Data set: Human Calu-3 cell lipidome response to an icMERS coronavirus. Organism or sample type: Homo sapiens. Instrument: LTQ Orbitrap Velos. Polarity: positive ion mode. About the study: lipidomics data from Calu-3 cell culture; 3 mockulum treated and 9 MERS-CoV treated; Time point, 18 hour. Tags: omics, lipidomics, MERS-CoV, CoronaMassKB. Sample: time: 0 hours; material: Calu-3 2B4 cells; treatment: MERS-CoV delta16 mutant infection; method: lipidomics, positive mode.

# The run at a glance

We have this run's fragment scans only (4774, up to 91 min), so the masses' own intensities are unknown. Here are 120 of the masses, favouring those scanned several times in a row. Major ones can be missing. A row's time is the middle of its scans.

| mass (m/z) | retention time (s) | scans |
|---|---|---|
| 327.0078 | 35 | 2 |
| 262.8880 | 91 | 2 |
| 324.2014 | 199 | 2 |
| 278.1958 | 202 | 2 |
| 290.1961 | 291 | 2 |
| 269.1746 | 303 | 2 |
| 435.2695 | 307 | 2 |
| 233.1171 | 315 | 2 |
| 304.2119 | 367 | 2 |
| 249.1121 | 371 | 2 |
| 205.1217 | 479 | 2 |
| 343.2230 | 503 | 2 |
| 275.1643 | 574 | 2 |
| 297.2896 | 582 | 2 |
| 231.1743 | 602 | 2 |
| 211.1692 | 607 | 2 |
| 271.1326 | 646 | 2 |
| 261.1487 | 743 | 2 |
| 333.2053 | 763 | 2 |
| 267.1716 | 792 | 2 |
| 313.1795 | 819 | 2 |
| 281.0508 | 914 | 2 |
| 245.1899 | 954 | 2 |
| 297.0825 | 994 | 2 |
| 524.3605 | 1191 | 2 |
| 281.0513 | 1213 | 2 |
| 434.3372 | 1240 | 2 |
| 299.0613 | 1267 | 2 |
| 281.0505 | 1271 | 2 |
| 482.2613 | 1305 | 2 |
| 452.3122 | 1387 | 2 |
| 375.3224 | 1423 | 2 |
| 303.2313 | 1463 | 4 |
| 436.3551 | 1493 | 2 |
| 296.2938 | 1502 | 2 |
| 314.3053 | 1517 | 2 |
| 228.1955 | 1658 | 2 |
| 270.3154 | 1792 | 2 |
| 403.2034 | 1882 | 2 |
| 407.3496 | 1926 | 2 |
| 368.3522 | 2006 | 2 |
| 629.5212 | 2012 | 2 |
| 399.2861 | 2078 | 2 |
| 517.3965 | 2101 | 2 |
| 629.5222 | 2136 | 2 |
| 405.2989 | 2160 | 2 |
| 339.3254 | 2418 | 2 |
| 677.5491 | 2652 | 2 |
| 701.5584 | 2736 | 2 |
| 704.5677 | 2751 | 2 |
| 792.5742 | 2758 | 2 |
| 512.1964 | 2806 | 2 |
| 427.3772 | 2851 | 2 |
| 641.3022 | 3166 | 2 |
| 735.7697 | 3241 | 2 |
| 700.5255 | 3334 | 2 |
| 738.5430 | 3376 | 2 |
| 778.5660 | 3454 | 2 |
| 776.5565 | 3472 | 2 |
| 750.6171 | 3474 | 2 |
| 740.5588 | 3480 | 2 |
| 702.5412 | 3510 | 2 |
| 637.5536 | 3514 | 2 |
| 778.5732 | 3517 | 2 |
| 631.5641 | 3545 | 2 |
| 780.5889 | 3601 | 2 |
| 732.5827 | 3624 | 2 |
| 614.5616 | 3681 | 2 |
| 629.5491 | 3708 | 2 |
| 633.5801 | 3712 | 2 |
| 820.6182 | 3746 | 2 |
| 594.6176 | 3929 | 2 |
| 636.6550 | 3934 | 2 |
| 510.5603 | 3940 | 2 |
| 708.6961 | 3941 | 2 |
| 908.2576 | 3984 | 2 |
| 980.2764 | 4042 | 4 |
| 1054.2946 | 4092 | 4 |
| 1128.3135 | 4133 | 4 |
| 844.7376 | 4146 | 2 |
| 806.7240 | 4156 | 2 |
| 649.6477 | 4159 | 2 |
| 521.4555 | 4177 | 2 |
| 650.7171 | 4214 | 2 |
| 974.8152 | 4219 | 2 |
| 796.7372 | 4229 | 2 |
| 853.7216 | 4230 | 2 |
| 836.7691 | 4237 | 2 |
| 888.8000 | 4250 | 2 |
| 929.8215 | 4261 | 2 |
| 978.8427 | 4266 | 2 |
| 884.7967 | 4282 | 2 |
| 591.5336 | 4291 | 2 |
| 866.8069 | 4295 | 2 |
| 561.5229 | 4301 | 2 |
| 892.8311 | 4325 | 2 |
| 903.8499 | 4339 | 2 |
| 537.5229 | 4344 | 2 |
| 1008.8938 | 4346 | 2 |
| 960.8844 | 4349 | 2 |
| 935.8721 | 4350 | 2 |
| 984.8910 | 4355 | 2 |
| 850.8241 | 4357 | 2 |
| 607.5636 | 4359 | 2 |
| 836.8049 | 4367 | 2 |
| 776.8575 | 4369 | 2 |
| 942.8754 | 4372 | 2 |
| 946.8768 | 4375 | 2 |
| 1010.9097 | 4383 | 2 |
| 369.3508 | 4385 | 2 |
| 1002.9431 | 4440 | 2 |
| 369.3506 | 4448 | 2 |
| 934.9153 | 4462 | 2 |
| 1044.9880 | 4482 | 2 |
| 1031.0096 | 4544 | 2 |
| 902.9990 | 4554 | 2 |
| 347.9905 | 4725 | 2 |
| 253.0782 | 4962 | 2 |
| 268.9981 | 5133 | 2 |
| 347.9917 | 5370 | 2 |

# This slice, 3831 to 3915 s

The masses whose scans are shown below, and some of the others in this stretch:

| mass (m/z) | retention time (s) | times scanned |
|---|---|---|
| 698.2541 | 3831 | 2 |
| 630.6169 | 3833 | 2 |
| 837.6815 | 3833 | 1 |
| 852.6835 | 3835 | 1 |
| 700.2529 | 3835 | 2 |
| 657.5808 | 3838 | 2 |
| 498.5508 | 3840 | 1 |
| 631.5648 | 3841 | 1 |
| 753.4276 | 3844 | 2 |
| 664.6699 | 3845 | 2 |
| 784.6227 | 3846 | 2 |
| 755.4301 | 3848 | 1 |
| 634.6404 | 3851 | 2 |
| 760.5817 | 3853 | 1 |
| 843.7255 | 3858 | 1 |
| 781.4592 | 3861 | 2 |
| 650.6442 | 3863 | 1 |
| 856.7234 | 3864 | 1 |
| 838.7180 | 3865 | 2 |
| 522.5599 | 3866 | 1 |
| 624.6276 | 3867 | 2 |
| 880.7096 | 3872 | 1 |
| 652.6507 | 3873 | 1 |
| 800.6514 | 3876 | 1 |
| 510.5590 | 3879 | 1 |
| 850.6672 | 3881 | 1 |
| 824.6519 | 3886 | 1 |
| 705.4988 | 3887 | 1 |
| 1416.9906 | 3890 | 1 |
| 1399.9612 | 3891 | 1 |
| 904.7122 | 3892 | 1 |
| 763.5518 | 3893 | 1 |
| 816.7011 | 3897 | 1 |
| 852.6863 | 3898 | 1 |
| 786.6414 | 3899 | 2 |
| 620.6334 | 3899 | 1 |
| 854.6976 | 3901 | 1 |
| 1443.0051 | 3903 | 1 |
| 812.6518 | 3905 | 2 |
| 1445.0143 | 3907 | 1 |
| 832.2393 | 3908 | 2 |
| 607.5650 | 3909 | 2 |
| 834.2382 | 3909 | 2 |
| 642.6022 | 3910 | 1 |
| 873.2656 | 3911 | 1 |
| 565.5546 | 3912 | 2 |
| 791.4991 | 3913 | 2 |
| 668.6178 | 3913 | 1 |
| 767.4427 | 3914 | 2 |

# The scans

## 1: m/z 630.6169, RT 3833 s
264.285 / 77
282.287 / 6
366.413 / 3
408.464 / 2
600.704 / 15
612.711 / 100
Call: Ion formula C42H80NO2+; adduct and structure open. This scan alone may not settle the call. Some main peaks are unassigned, so the spectrum may be mixed.

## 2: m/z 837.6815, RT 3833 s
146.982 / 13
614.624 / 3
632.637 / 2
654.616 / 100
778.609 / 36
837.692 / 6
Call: Mass differences fit C3H9N to 778.609. Probably SM 42:1;O2, C47H95N2O6P, as [M+Na]+.

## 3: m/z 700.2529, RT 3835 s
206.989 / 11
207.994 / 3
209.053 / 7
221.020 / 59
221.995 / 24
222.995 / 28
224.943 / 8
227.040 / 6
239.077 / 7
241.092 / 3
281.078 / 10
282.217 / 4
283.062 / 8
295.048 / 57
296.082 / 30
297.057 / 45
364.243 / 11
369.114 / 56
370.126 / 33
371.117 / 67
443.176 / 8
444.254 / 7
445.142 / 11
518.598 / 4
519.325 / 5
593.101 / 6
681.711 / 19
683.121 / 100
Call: Likely siloxane background ion. This scan alone may not settle the call.

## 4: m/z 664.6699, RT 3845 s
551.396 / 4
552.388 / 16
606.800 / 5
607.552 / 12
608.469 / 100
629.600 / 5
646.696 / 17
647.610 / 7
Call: Likely inorganic or metal-containing ion. This scan alone may not settle the call.

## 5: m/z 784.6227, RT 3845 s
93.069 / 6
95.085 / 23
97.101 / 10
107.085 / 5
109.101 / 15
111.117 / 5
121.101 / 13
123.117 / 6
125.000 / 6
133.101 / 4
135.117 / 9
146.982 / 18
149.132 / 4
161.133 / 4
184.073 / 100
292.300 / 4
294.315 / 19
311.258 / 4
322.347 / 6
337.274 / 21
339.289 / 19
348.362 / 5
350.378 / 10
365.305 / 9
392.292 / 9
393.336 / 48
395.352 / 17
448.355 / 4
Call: Fragments: 393.336 C25H45O3+, 184.073 C5H15NO4P+. Ion formula C45H87NO7P+; adduct and structure open.

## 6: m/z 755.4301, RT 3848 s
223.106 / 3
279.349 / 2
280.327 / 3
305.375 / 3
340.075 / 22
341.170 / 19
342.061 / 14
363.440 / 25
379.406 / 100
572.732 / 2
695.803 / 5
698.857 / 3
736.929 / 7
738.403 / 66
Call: Mass differences fit NH3 to 738.403. Tentative formulas, best first: C38H63N2O13+, score 0.40; C36H64N2NaO13+, score 0.21.

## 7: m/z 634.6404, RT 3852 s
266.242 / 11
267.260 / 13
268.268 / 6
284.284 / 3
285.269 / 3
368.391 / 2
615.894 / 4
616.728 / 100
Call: Best ion formula, uncertain: C42H82NO2+. The selected precursor is its M+2 isotope peak.

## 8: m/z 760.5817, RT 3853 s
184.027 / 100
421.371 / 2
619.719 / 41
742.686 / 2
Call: Best ion formula, uncertain: C42H83NO8P+. This scan alone may not settle the call.

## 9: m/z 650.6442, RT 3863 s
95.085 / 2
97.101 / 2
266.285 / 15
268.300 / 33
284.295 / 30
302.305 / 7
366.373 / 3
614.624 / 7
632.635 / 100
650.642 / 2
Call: Mass differences fit H2O to 632.635. Fragment formulas: 632.635 C42H82NO2+, 284.295 C18H38NO+, 268.300 C18H38N+, 266.285 C18H36N+. A weak lead: Cer 42:1;O2, C42H83NO3, [M+H]+.

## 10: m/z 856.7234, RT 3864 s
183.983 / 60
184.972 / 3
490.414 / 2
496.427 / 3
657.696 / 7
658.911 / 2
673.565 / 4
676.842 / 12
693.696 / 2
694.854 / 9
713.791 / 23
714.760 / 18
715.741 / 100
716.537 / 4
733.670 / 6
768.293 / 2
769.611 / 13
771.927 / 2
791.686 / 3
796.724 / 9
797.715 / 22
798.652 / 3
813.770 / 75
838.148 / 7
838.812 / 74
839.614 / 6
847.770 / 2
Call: Best ion formula, uncertain: C50H98NO9+. This scan alone may not settle the call. Some main peaks are unassigned, so the spectrum may be mixed.

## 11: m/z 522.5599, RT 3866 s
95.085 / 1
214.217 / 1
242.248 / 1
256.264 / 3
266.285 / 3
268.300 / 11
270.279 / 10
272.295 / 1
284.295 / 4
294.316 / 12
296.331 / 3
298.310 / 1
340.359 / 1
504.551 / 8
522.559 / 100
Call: Best ion formula, uncertain: C35H72NO+. This scan alone may not settle the call.
Possible structures for C35H71NO [M+H]+ (probability):
N-heptadecyloctadecanamide, CCCCCCCCCCCCCCCCCNC(=O)CCCCCCCCCCCCCCCCC, p=0.19
something else, p=0.81

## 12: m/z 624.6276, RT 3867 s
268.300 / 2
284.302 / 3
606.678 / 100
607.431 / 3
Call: Ion formula C40H82NO3+; adduct and structure open. This scan alone may not settle the call. Some main peaks are unassigned, so the spectrum may be mixed.

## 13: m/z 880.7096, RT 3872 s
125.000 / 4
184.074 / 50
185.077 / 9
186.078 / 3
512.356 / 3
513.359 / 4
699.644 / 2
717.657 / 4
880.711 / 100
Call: Peaks explained: 717.657 C50H85O2+, 184.074 C5H15NO4P+, 125.000 C2H6O4P+. [M+H]+ of PC O-44:4, C52H98NO7P (rule-based lipid annotation). Only the total of carbons and double bonds is known.

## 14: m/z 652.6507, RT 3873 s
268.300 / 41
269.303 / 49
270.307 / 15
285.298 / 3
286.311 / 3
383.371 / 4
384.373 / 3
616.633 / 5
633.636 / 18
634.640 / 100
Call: Mass differences fit H2O to 634.640. Ion formula C42H84NO3+; adduct and structure open. The selected precursor is its M+2 isotope peak.

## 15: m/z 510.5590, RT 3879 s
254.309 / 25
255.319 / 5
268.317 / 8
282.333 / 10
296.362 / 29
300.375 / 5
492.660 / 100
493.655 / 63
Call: Best ion formula, uncertain: C34H72NO+. This scan alone may not settle the call.

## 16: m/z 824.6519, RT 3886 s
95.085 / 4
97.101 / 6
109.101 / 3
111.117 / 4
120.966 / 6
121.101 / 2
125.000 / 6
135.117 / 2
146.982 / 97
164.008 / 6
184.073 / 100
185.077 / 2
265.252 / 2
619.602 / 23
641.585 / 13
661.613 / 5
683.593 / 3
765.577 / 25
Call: Mass differences fit C3H9N to 765.577. Best ion formula, uncertain: C46H92NNaO7P+.

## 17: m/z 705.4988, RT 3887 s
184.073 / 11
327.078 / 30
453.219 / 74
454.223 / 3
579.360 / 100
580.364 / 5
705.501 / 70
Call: Best ion formula, uncertain: C45H70O4P+. This scan alone may not settle the call.
Possible structures for C45H69O4P [M+H]+ (probability):
tris(4-nonylphenyl) phosphate, CCCCCCCCCc1ccc(OP(=O)(Oc2ccc(CCCCCCCCC)cc2)Oc2ccc(CCCCCCCCC)cc2)cc1, p=0.05
tris(2-nonylphenyl) phosphate, CCCCCCCCCc1ccccc1OP(=O)(Oc1ccccc1CCCCCCCCC)Oc1ccccc1CCCCCCCCC, p=0.05
something else, p=0.90

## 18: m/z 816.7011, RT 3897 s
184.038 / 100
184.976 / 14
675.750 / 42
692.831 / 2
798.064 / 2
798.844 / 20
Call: Best ion formula, uncertain: C47H96N2O6P+. The selected precursor is its M+1 isotope peak.

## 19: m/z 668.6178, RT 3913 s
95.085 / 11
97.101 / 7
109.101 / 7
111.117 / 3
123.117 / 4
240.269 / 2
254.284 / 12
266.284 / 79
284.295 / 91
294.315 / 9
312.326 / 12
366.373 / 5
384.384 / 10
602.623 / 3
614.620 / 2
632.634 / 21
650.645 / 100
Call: By mass alone: 109.101 C8H13+, 97.101 C7H13+, 95.085 C7H11+.

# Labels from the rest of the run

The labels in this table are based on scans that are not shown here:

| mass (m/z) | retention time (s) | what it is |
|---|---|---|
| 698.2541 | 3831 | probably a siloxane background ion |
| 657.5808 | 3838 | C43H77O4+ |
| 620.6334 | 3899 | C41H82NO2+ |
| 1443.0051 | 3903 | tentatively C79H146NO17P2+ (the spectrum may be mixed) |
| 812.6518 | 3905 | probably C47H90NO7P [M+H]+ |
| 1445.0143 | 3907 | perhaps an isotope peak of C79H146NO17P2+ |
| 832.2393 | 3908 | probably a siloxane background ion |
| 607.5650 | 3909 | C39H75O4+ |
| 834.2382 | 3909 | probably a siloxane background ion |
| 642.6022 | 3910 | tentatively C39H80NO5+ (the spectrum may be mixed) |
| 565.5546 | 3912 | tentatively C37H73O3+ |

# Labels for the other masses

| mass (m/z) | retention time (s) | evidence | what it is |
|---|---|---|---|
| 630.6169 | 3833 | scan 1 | probably C42H80NO2+ (the spectrum may be mixed) |
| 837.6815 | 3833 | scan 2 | likely SM 42:1;O2, C47H95N2O6P [M+Na]+ |
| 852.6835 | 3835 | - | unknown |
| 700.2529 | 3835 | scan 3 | probably a siloxane background ion |
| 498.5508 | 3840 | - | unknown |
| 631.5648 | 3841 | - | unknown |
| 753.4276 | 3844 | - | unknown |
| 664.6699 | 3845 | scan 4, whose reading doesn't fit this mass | unknown |
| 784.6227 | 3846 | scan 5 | C45H87NO7P+ |
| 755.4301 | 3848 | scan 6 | unknown |
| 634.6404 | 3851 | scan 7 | perhaps an isotope peak of C42H82NO2+ |
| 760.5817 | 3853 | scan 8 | tentatively C42H83NO8P+ |
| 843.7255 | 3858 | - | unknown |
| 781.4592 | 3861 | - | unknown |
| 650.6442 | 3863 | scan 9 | tentatively Cer 42:1;O2, C42H83NO3 [M+H]+ |
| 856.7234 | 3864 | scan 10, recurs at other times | tentatively C50H98NO9+ (the spectrum may be mixed) (perhaps background, or a peak's tail) |
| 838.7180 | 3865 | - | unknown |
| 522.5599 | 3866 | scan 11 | tentatively C35H72NO+ |
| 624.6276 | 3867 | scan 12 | probably C40H82NO3+ (the spectrum may be mixed) |
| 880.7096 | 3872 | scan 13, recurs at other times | PC O-44:4, C52H98NO7P [M+H]+ (perhaps background, or a peak's tail) |
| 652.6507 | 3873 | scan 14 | perhaps an isotope peak of C42H84NO3+ |
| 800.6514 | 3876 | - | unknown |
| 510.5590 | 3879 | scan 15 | tentatively C34H72NO+ |
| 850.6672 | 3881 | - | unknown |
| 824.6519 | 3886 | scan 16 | tentatively C46H92NNaO7P+ |
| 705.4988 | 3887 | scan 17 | tentatively C45H70O4P+ |
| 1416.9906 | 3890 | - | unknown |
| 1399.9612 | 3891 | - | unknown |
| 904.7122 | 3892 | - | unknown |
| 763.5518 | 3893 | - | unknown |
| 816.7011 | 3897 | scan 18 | perhaps an isotope peak of C47H96N2O6P+ |
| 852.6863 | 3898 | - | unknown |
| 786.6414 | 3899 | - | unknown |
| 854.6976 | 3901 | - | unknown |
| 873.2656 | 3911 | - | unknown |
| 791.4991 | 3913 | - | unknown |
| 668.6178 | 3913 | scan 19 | unknown |
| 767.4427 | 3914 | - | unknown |